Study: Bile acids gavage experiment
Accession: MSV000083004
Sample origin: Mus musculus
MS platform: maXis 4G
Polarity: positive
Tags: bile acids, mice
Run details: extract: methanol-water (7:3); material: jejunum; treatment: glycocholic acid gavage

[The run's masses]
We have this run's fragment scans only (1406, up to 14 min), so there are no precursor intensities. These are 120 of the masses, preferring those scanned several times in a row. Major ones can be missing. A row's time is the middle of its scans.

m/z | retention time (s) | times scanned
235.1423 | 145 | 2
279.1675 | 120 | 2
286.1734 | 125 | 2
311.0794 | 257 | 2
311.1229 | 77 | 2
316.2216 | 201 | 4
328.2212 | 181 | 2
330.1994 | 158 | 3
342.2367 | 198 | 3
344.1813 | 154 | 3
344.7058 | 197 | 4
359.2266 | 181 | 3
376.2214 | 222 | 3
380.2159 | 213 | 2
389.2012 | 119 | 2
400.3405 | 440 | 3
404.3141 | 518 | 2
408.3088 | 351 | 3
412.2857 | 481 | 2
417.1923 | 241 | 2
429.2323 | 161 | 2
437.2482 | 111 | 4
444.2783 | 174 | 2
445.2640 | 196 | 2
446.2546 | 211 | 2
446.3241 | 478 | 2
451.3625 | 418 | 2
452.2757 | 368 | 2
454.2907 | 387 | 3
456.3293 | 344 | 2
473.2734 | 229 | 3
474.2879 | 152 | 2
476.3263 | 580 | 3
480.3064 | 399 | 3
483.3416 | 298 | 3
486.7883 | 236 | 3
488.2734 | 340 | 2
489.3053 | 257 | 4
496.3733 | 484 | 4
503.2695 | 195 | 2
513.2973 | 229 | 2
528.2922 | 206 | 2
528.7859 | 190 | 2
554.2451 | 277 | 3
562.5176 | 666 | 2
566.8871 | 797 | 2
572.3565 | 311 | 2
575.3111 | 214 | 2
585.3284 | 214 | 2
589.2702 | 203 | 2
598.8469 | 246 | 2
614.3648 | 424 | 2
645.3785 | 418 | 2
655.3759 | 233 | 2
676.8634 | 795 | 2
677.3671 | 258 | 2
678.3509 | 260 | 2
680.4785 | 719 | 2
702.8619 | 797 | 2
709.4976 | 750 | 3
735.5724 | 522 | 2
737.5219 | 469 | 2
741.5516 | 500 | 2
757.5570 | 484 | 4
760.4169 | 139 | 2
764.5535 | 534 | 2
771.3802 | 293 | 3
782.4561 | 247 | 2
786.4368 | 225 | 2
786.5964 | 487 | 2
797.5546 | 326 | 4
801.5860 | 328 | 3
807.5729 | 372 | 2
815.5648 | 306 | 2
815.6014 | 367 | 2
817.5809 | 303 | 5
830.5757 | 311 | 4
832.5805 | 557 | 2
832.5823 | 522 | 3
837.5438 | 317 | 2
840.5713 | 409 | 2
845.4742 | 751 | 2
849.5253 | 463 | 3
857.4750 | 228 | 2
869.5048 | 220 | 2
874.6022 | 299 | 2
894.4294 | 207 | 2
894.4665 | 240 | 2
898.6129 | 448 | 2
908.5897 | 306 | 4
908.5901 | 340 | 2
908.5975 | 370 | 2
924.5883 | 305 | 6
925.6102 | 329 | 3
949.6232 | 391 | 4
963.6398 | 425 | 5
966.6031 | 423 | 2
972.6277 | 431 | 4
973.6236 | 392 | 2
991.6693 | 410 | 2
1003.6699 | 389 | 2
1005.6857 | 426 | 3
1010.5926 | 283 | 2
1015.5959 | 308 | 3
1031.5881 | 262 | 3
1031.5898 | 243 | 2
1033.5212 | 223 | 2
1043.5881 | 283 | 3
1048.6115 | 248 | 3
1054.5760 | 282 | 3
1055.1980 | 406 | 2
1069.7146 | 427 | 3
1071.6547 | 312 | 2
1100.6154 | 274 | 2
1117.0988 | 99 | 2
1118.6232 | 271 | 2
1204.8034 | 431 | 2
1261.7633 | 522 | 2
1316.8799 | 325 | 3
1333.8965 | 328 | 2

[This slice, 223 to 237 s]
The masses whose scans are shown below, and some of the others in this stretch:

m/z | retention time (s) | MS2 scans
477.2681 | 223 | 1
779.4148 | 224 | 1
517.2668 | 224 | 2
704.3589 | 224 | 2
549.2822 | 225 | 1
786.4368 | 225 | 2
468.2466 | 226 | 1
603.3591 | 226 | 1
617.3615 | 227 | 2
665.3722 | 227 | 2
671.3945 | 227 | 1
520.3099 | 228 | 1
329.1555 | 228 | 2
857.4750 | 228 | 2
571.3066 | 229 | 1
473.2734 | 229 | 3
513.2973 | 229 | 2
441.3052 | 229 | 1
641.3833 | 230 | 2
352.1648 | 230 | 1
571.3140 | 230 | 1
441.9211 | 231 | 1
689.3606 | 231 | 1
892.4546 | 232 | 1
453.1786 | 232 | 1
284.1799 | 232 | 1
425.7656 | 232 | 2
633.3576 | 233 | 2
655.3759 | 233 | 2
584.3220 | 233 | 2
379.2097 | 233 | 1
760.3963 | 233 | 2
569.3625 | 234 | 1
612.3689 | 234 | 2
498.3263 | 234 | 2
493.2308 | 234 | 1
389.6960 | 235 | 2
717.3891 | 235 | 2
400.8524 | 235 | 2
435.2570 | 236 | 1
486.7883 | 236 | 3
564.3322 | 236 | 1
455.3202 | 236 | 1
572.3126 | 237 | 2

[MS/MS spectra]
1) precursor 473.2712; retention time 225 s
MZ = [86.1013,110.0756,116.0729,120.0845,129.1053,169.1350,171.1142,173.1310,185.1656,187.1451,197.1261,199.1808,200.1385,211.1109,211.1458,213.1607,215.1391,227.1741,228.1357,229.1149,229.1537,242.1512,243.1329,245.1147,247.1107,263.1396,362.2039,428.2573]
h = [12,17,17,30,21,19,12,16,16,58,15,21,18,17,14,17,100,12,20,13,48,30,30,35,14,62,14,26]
Ion formula probably C25H37N4O5+. This scan alone may not settle the call.
Assigned peaks: 428.2573 C24H34N3O4+ (loss of CH3NO); 263.1396 C14H19N2O3+; 247.1107 C16H13N3+•; 245.1147 C10H17N2O5+; 242.1512 C11H20N3O3+; 228.1357 C10H18N3O3+; 215.1391 C10H19N2O3+; 213.1607 C11H21N2O2+; 211.1458 C11H19N2O2+; 211.1109 C13H13N3+•; 199.1808 C11H23N2O+; 197.1261 C5H17N4O4+; 187.1451 C9H19N2O2+; 185.1656 C10H21N2O+; 171.1142 C8H15N2O2+; 169.1350 C9H17N2O+

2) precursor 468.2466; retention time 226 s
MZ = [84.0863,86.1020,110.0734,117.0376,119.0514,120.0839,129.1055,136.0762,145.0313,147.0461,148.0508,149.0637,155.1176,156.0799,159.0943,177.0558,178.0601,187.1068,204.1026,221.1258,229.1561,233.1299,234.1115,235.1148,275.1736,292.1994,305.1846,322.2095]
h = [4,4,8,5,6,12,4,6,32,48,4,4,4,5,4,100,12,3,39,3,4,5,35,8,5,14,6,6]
The ion is C26H34N3O5+. This scan alone may not settle the call.

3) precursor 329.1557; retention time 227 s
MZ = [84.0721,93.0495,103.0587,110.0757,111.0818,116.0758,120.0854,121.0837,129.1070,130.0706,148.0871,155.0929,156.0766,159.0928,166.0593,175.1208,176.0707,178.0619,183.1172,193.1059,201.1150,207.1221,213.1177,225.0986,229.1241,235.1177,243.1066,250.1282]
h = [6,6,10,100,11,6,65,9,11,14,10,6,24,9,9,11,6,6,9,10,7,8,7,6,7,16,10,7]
Fragments with one fitting formula: 156.0766 C6H10N3O2+, 155.0929 C6H11N4O+, 148.0871 C8H10N3+. No formula scored well. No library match.

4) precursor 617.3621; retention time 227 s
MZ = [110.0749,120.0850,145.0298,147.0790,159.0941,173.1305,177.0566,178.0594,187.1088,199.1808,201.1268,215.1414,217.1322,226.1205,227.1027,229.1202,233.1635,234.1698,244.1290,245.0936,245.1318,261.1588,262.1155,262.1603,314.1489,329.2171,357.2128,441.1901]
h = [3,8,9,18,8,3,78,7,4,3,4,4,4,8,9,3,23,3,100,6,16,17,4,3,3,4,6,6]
Ion C31H49N6O7+, likely [M+H]+ of C31H48N6O7; structure open. Class: Polypeptides.
Assigned peaks: 441.1901 C25H29O7+ (loss of C6H20N6); 357.2128 C16H29N4O5+; 329.2171 C10H29N6O6+; 262.1155 C8H16N5O5+; 245.0936 C13H13N2O3+; 244.1290 C10H18N3O4+; 227.1027 C10H15N2O4+; 147.0790 C8H9N3+•

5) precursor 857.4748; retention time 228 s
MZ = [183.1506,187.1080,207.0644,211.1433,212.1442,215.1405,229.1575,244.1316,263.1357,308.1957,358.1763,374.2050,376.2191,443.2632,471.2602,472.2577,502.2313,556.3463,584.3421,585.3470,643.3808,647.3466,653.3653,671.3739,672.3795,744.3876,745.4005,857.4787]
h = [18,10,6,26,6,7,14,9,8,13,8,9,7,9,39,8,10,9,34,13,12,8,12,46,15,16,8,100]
Ion formula probably C42H65N8O11+.
Assigned peaks: 857.4787 C42H65N8O11+ (precursor); 376.2191 C15H30N5O6+; 244.1316 C11H14N7+; 229.1575 C14H19N3+•; 215.1405 C10H19N2O3+; 187.1080 C8H15N2O3+; 183.1506 C10H19N2O+

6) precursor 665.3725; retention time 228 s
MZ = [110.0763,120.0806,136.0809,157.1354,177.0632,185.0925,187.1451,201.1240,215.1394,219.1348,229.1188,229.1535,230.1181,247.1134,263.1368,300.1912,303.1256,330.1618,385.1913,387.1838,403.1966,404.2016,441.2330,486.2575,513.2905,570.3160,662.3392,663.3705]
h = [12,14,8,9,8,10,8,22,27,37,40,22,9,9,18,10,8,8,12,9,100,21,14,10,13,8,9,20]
Fragments with one fitting formula: 120.0806 C8H10N+. No formula scored well. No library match.

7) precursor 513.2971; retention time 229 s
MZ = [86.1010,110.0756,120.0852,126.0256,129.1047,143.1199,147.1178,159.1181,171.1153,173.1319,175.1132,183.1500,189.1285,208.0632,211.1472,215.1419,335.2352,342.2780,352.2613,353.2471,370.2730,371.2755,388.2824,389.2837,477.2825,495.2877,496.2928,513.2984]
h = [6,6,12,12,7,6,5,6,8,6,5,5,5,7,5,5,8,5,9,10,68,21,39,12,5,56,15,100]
Ion formula probably C26H45N2O6S+.
Assigned peaks: 513.2984 C26H45N2O6S+ (precursor); 495.2877 C26H43N2O5S+ (loss of H2O); 352.2613 C21H36O4+•; 189.1285 C13H17O+; 183.1500 C10H19N2O+; 175.1132 C12H15O+; 173.1319 C13H17+; 159.1181 C12H15+; 147.1178 C11H15+; 126.0256 C5H6N2S+•; 120.0852 C5H14NS+

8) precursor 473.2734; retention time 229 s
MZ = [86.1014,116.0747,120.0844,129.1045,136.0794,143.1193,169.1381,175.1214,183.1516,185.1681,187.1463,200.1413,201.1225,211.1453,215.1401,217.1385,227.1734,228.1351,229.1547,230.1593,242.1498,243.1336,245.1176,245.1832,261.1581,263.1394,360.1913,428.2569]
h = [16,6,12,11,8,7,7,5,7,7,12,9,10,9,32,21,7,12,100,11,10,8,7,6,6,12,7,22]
Ion formula probably C25H37N4O5+.
Assigned peaks: 428.2569 C24H34N3O4+ (loss of CH3NO); 360.1913 C19H26N3O4+ (loss of C6H11NO); 263.1394 C14H19N2O3+; 245.1176 C15H17O3+; 243.1336 C11H19N2O4+; 242.1498 C11H20N3O3+; 229.1547 C11H21N2O3+; 228.1351 C10H18N3O3+; 215.1401 C10H19N2O3+; 211.1453 C11H19N2O2+

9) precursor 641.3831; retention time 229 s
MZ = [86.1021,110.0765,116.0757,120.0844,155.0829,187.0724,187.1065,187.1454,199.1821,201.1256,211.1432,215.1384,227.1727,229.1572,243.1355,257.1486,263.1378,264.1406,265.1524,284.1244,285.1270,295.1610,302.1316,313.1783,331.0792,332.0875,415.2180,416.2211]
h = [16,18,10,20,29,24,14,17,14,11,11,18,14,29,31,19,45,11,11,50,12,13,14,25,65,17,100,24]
Ion C30H53N6O9+, likely [M+H]+ of C30H52N6O9; structure open. This scan alone may not settle the call.
Assigned peaks: 332.0875 C15H14N3O6+; 302.1316 C7H20N5O8+; 295.1610 C10H23N4O6+; 284.1244 C12H18N3O5+; 265.1524 C9H21N4O5+; 257.1486 C10H19N5O3+•; 229.1572 C14H19N3+•; 211.1432 C9H17N5O+•; 201.1256 C12H15N3+•; 199.1821 C11H23N2O+; 187.1454 C9H19N2O2+; 155.0829 C7H11N2O2+

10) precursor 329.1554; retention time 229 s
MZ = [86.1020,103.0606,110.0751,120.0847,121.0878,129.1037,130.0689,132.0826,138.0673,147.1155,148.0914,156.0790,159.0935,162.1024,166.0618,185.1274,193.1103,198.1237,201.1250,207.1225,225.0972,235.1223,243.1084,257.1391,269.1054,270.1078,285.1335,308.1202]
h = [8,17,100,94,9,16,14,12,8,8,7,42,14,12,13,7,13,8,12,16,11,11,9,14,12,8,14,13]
Fragments with one fitting formula: 162.1024 C9H12N3+. No formula scored well. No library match.

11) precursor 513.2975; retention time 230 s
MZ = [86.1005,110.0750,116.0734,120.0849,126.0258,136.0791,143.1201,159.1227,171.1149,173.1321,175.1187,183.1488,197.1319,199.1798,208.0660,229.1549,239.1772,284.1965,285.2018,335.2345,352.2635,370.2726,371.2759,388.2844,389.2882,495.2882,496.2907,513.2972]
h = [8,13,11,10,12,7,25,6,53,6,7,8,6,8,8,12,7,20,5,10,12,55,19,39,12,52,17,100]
Ion formula probably C26H45N2O6S+.
Assigned peaks: 513.2972 C26H45N2O6S+ (precursor); 495.2882 C26H43N2O5S+ (loss of H2O); 388.2844 C24H38NO3+ (loss of C2H7NO3S); 352.2635 C24H34NO+; 335.2345 C19H31N2O3+ (loss of C7H14O3S); 239.1772 C13H23N2O2+; 229.1549 C11H21N2O3+; 208.0660 C10H12N2OS+•; 199.1798 C11H23N2O+; 197.1319 C15H17+; 183.1488 C10H19N2O+; 173.1321 C13H17+; 136.0791 C5H14NOS+; 126.0258 C5H6N2S+•; 120.0849 C5H14NS+

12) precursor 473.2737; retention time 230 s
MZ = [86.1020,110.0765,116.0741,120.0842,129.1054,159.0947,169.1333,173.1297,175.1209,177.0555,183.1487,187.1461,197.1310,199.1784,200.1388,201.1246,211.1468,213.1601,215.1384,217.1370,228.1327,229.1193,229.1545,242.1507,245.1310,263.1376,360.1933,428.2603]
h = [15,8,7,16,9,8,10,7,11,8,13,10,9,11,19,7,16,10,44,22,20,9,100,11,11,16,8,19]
Ion formula probably C25H37N4O5+.
Assigned peaks: 360.1933 C19H26N3O4+ (loss of C6H11NO); 242.1507 C11H20N3O3+; 229.1545 C11H21N2O3+; 229.1193 C10H17N2O4+; 215.1384 C10H19N2O3+; 213.1601 C11H21N2O2+; 201.1246 C9H17N2O3+; 200.1388 C9H18N3O2+; 183.1487 C10H19N2O+; 177.0555 C10H9O3+; 173.1297 C8H17N2O2+; 169.1333 C9H17N2O+

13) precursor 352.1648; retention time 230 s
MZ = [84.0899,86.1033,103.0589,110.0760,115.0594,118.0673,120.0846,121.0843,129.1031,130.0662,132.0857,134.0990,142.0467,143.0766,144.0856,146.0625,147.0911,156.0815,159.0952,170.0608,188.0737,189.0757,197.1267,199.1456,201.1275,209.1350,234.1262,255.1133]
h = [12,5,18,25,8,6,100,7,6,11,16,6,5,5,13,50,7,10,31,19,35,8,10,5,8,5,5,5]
The ion is C20H22N3O3+. This scan alone may not settle the call. Some main peaks are unassigned, so the spectrum may be mixed.

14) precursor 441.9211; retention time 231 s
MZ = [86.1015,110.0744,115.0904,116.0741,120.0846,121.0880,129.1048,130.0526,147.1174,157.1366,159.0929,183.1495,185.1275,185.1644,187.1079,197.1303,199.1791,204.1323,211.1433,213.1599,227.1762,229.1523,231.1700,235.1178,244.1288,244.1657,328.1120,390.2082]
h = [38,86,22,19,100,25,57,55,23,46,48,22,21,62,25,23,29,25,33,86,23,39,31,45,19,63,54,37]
Fragments with one fitting formula: 147.1174 C11H15+. No formula scored well. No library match.

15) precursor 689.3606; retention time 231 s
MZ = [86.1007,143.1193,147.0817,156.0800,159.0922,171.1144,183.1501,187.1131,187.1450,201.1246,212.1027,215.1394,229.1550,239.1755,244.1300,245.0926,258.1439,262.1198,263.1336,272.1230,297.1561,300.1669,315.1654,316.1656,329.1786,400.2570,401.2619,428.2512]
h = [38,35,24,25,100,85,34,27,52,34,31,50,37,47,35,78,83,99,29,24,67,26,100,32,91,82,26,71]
Fragments with one fitting formula: 159.0922 C10H11N2+. Often a marker: 159.0922 (tryptophan immonium); isomers are possible. No formula scored well. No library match.

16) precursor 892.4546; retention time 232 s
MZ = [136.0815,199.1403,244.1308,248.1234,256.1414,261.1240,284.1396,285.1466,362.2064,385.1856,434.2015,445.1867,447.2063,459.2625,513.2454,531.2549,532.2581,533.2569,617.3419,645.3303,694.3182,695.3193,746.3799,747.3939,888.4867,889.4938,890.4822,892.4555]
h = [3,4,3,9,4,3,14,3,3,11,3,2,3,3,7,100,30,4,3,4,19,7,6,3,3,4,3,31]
[M+H]+ of C44H61N9O11; probably CC(C)C(N)C(=O)NC(C(=O)NC(Cc1ccc(O)cc1)C(=O)N1CCCC1C(=O)NC(Cc1c[nH]c2ccccc12)C(=O)NC(C(=O)NC(CCC(N)=O)C(=O)O)C(C)O)C(C)C or a near isomer.
Assigned peaks: 892.4555 C44H62N9O11+ (precursor); 284.1396 C16H18N3O2+; 256.1414 C10H18N5O3+

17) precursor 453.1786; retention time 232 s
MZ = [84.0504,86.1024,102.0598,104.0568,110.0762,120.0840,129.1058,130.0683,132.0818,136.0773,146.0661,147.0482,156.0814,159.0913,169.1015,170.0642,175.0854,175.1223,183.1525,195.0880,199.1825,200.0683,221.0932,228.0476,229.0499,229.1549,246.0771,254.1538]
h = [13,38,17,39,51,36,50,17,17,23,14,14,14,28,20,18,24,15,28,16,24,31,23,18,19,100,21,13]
Ion C20H29N4O6S+, likely [M+H]+ of C20H28N4O6S; structure open. This scan alone may not settle the call.
Assigned peaks: 229.1549 C11H21N2O3+; 228.0476 C13H10NOS+; 221.0932 C11H13N2O3+; 170.0642 C8H12NOS+; 169.1015 C13H13+; 159.0913 C10H11N2+; 156.0814 C11H10N+; 147.0482 C6H11O2S+; 132.0818 C9H10N+; 130.0683 C6H12NS+; 120.0840 C5H14NS+
Candidates for C20H28N4O6S [M+H]+, with the chance of each: CSCCC(NC(C)=O)C(=O)NC(CC(N)=O)C(=O)NC(Cc1ccccc1)C(=O)O (in silico), p=19%; not listed, p=81%

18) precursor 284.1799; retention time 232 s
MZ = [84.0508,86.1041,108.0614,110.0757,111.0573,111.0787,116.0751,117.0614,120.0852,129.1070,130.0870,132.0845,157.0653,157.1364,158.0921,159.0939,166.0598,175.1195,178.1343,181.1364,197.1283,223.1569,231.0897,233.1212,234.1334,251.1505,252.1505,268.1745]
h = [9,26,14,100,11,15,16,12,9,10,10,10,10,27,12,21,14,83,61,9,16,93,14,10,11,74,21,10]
No formula scored well. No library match.

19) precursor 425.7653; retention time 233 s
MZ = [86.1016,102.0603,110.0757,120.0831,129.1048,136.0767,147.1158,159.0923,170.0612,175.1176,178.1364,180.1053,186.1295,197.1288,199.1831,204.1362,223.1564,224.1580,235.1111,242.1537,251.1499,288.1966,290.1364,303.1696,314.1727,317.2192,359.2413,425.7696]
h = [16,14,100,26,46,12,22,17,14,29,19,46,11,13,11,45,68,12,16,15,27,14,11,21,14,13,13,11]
Fragments with one fitting formula: 159.0923 C10H11N2+, 136.0767 C8H10NO+. Often a marker: 159.0923 (tryptophan immonium); isomers are possible. No formula scored well. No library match.

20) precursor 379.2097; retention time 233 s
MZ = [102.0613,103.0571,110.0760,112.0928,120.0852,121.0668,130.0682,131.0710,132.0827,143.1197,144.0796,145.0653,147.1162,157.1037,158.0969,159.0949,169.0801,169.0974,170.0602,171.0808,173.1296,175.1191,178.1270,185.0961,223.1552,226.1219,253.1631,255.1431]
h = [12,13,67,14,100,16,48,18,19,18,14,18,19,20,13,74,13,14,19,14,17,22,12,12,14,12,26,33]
Ion formula probably C21H31O6+. This scan alone may not settle the call. Some main peaks are unassigned, so the spectrum may be mixed.

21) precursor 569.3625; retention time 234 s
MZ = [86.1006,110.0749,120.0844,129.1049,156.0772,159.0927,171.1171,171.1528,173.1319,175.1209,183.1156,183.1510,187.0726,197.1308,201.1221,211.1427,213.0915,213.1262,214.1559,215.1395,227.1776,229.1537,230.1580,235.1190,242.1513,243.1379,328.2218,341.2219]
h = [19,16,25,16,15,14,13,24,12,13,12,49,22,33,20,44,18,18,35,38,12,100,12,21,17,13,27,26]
Ion formula probably C27H49N6O7+.
Assigned peaks: 341.2219 C18H31NO5+•; 243.1379 C16H19O2+; 242.1513 C11H20N3O3+; 215.1395 C10H19N2O3+; 214.1559 C10H20N3O2+; 213.1262 C13H15N3+•; 213.0915 C14H13O2+; 211.1427 C9H17N5O+•; 173.1319 C13H17+; 171.1171 C13H15+; 159.0927 C10H11N2+; 156.0772 C6H10N3O2+

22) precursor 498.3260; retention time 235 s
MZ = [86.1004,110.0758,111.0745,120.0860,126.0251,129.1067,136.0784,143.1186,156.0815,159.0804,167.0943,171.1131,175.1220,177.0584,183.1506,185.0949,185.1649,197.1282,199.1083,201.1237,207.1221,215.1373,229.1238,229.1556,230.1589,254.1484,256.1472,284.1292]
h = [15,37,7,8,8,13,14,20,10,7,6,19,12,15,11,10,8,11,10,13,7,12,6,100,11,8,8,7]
Ion formula probably C24H44N5O6+. This scan alone may not settle the call.
Assigned peaks: 229.1556 C11H21N2O3+; 229.1238 C15H17O2+; 201.1237 C9H17N2O3+; 199.1083 C9H15N2O3+; 197.1282 C10H17N2O2+; 185.1649 C10H21N2O+; 185.0949 C11H11N3+•; 183.1506 C10H19N2O+; 177.0584 C13H7N+•; 171.1131 C8H15N2O2+; 159.0804 C11H11O+; 156.0815 C11H10N+; 143.1186 C7H15N2O+

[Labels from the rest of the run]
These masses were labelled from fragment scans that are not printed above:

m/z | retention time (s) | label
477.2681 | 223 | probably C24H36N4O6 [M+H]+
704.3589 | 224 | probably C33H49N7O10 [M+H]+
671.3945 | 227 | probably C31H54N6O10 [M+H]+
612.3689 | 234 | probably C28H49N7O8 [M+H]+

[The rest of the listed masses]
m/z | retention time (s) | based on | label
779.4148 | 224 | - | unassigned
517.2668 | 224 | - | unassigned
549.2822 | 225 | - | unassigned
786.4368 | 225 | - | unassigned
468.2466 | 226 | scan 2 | probably C26H34N3O5+
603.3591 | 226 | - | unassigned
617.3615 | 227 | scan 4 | probably C31H48N6O7 [M+H]+
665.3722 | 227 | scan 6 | unassigned
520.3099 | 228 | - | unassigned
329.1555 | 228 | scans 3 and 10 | unassigned
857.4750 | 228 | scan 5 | tentatively C42H65N8O11+
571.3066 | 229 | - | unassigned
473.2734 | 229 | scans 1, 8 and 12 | tentatively C25H37N4O5+
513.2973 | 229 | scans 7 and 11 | tentatively C26H45N2O6S+
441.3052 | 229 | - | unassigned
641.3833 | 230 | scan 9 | probably C30H52N6O9 [M+H]+
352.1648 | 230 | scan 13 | probably C20H22N3O3+ (the spectrum may be mixed)
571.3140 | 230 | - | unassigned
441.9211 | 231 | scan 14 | unassigned
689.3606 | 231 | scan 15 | unassigned
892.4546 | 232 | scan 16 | likely CC(C)C(N)C(=O)NC(C(=O)NC(Cc1ccc(O)cc1)C(=O)N1CCCC1C(=O)NC(Cc1c[nH]c2ccccc12)C(=O)NC(C(=O)NC(CCC(N)=O)C(=O)O)C(C)O)C(C)C or an isomer, C44H61N9O11 [M+H]+
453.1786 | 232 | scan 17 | probably C20H28N4O6S [M+H]+
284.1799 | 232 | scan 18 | unassigned
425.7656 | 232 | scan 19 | unassigned
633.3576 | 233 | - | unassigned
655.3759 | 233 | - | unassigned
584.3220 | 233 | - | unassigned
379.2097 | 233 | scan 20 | tentatively C21H31O6+ (the spectrum may be mixed)
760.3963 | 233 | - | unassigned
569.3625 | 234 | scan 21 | tentatively C27H49N6O7+
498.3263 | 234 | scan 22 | tentatively C24H44N5O6+
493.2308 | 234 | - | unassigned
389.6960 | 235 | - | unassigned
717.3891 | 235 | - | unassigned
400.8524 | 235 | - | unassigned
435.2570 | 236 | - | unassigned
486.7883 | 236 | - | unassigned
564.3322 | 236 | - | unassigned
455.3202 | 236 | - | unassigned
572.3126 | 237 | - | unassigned